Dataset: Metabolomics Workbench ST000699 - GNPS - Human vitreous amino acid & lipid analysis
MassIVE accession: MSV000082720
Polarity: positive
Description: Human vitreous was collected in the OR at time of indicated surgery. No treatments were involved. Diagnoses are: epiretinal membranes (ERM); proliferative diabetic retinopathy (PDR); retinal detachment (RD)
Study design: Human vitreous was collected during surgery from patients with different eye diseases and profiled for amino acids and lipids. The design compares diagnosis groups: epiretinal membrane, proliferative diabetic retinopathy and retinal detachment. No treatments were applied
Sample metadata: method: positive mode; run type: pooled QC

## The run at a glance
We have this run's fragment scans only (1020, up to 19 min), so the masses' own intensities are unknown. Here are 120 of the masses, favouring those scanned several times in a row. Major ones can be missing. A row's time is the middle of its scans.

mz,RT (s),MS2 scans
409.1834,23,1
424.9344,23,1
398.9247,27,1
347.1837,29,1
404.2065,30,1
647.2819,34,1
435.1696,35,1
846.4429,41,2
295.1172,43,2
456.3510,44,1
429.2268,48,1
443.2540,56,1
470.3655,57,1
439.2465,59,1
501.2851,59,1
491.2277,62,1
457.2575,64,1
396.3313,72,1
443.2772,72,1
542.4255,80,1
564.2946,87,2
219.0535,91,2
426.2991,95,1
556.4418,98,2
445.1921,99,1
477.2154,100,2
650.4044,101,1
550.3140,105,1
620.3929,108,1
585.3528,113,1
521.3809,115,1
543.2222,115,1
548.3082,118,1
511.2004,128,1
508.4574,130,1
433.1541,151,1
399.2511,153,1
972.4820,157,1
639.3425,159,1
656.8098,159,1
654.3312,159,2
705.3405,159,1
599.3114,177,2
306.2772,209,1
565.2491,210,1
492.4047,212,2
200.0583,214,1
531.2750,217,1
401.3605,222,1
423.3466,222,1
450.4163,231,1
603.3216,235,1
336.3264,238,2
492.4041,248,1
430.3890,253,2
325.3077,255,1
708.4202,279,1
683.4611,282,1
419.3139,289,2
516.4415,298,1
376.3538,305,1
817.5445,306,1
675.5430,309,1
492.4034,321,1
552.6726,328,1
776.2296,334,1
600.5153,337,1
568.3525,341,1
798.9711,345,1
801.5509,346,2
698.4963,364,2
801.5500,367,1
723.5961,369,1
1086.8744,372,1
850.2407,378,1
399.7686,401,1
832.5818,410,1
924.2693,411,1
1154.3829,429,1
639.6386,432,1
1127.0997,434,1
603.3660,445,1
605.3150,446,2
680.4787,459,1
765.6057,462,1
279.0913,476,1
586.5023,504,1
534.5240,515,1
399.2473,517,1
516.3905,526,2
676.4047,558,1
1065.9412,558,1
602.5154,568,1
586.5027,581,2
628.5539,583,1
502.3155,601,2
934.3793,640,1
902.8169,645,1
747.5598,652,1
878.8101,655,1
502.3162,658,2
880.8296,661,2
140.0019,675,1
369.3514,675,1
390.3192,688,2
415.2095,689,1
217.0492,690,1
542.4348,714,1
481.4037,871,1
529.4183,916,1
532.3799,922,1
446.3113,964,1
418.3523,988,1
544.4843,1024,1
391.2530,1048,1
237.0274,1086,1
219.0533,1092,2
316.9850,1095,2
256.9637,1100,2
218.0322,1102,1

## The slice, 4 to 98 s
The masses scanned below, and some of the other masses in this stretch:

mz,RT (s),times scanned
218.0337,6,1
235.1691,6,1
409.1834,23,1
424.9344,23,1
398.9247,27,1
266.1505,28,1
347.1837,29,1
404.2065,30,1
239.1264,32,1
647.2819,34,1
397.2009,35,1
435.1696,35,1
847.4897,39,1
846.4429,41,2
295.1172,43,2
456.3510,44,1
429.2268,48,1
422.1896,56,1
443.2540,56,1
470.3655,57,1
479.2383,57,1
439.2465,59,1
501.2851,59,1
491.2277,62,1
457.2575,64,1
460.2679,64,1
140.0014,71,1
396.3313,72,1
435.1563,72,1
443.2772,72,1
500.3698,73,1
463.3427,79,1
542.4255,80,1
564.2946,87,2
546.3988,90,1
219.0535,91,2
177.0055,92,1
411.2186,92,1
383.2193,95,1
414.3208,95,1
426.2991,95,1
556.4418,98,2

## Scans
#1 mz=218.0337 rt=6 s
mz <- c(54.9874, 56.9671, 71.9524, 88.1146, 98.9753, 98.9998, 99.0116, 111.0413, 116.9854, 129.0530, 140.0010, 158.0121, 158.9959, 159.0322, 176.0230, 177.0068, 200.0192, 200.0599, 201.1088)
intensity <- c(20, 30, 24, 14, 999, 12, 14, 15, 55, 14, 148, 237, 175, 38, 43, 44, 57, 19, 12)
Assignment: Reads as calcium adduct ion (CaC6H12NO5+).

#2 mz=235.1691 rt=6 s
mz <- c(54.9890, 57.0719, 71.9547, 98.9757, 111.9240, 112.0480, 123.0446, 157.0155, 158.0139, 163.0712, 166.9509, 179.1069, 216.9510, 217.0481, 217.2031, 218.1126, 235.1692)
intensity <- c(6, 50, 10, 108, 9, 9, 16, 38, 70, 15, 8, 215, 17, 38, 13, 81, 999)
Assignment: C15H23O2+; most likely C15H22O2 as [M+H]+. No structure assigned.

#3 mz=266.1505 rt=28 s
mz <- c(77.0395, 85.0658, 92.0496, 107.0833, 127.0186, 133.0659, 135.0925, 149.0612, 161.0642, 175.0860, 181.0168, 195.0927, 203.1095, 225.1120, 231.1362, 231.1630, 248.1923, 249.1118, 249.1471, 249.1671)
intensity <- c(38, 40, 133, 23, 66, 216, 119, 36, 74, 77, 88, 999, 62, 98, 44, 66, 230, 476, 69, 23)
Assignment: Ranked ion formulas (unconfirmed): C13H20N3O3+ 0.21. Small ions: 92.0496 C6H6N+.

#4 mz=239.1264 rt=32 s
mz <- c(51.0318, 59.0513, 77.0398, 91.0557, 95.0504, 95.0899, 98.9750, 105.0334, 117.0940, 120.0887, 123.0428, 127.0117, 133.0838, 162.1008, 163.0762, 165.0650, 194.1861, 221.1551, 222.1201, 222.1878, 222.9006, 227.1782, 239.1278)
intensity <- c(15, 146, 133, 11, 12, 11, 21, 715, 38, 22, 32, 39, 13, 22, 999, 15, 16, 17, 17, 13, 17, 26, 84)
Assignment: Ranked ion formulas (unconfirmed): C13H19O4+ 0.20.

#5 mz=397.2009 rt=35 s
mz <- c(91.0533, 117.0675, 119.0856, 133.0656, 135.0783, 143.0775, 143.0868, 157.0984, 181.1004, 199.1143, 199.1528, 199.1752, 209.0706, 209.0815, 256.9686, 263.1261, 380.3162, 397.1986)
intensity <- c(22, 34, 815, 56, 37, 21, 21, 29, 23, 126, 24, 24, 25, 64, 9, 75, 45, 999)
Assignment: Ion formula C24H29O5+; adduct and structure open. This scan alone may not settle the call.
Peak assignments:
  397.1986 = C24H29O5+ precursor
  209.0815 = C11H13O4+
  133.0656 = C9H9O+
  119.0856 = C9H11+

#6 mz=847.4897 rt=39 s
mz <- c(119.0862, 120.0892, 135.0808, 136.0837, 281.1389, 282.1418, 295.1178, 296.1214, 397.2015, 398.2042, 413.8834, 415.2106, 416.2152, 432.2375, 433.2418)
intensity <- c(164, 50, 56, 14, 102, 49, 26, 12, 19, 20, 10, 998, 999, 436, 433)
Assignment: Small ions: 135.0808 C9H11O+, 119.0862 C9H11+.

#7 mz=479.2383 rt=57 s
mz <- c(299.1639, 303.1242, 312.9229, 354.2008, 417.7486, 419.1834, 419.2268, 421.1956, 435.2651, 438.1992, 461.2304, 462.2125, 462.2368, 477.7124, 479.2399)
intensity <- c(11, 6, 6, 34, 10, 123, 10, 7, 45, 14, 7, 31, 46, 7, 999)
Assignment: Ranked ion formulas (unconfirmed): C25H39N2O3S2+ 0.19. Losses from the precursor: NH3 to 462.2125.

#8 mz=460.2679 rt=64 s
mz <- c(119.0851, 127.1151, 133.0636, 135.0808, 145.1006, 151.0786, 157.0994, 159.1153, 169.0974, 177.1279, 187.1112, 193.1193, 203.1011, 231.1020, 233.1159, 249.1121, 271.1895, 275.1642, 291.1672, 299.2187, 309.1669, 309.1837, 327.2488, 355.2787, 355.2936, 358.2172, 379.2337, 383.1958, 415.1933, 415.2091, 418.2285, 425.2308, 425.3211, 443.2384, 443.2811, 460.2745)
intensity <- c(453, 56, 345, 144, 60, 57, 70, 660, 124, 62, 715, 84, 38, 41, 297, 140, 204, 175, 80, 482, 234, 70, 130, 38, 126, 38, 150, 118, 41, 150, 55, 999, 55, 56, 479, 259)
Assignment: Best ion formula, uncertain: C26H38NO6+.
Peak assignments:
  460.2745 = C26H38NO6+ precursor
  425.2308 = C26H33O5+
  415.2091 = C24H31O6+
  379.2337 = C21H33NO5+•
  309.1837 = C21H25O2+
  275.1642 = C17H23O3+
  271.1895 = C15H27O4+
  249.1121 = C14H17O4+
  233.1159 = C14H17O3+
  231.1020 = C14H15O3+
  187.1112 = C13H15O+
  177.1279 = C12H17O+
  145.1006 = C11H13+
  135.0808 = C9H11O+
  119.0851 = C9H11+

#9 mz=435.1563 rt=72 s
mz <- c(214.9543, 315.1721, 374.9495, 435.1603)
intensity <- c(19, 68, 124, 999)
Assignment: Ion formula C24H28KO5+; adduct and structure open. This ion alone may not settle the call.

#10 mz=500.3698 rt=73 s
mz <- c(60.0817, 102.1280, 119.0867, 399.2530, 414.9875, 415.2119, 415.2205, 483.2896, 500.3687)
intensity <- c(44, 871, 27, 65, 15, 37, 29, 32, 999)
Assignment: Ranked ion formulas (unconfirmed): C31H50NO4+ 0.10. Small ions: 102.1280 C6H16N+, 60.0817 C3H10N+.

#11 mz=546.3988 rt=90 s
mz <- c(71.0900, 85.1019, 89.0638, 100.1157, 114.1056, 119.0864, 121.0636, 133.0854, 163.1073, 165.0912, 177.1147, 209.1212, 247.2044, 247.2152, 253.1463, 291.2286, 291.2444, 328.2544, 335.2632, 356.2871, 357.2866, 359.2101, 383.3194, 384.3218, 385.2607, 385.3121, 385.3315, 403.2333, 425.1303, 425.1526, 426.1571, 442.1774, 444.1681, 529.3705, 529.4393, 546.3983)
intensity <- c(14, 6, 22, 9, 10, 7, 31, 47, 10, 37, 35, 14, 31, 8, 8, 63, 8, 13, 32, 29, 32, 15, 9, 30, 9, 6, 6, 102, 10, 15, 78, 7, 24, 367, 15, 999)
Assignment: C29H56NO8+; most likely C29H52O8 as [M+NH4]+. No structure assigned. This scan alone may not settle the call.
Peak assignments:
  546.3983 = C29H56NO8+ precursor
  529.3705 = C29H53O8+
  403.2333 = C20H35O8+
  247.2044 = C17H27O+
  165.0912 = C10H13O2+
Chance of each structure for C29H52O8 [M+NH4]+:
  0.28 CCCCCCC(C)(C)c1ccc(OCCOCCOCCOCCOCCOCCOCCO)cc1
  0.13 CCCCCCCCCc1ccc(OCCOCCOCCOCCOCCOCCOCCO)cc1
  0.04 CCC(C)CCC(CC)c1ccc(OCCOCCOCCOCCOCCOCCOCCO)cc1
  0.04 CC(C)CCCCCCc1ccc(OCCOCCOCCOCCOCCOCCOCCO)cc1
  0.51 something else

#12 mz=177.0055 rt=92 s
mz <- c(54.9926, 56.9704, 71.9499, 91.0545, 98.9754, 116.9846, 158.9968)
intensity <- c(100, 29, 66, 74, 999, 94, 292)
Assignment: Reads as metal adduct ion.

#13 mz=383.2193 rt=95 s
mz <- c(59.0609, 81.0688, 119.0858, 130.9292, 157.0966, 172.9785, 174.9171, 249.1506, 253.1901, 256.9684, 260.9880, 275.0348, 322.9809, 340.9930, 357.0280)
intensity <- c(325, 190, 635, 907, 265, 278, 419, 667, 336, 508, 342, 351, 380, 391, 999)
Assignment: Small ions: 119.0858 C9H11+, 59.0609 C2H7N2+.

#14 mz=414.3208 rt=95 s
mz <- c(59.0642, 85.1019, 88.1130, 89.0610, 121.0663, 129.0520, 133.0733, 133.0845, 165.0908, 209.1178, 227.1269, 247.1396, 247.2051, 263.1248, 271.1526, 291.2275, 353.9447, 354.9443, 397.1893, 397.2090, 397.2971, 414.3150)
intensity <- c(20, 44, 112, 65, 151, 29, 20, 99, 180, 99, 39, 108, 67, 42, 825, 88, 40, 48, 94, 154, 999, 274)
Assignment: Tentatively CCCCCCC(C)(C)c1ccc(OCCOCCOCCOCCO)cc1 or a related isomer (C23H40O5, [M+NH4]+).
Peak assignments:
  397.2971 = C23H41O5+
  271.1526 = C14H23O5+
  209.1178 = C12H17O3+
  165.0908 = C10H13O2+
  85.1019 = C6H13+
Chance of each structure for C23H40O5 [M+NH4]+:
  0.41 CCCCCCC(C)(C)c1ccc(OCCOCCOCCOCCO)cc1
  0.10 nonoxynol 4, CCCCCCCCCc1ccc(OCCOCCOCCOCCO)cc1
  0.49 something else

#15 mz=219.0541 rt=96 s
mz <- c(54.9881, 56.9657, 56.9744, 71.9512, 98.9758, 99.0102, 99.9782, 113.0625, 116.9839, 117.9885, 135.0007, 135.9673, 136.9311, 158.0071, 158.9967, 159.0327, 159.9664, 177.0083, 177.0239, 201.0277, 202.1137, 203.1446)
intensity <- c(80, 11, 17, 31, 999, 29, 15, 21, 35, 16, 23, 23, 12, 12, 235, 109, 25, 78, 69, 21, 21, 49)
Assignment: Reads as metal adduct ion.

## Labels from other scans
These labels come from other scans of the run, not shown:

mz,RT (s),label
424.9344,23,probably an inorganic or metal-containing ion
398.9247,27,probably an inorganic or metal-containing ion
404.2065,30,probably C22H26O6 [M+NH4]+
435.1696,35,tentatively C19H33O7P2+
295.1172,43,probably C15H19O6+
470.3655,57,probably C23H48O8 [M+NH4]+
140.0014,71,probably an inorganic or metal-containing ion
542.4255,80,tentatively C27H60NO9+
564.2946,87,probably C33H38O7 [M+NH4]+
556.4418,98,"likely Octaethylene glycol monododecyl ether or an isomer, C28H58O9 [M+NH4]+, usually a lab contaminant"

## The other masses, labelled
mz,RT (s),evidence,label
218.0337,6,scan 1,probably a calcium adduct ion
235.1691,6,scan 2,probably C15H22O2 [M+H]+
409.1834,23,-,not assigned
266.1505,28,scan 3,not assigned
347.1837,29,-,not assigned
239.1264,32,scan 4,not assigned
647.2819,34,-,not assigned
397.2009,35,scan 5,probably C24H29O5+
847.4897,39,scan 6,not assigned
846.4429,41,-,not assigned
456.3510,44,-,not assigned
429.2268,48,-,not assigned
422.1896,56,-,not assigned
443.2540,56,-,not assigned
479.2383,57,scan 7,not assigned
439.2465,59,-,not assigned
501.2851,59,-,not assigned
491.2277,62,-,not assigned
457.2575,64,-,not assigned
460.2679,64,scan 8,tentatively C26H38NO6+
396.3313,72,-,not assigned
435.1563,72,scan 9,probably C24H28KO5+
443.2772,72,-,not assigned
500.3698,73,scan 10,not assigned
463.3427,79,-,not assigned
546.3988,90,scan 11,probably C29H52O8 [M+NH4]+
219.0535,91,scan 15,probably a metal adduct ion
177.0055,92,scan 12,probably a metal adduct ion
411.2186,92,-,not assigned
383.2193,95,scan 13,not assigned
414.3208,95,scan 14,"tentatively CCCCCCC(C)(C)c1ccc(OCCOCCOCCOCCO)cc1 or an isomer, C23H40O5 [M+NH4]+, usually a lab contaminant"
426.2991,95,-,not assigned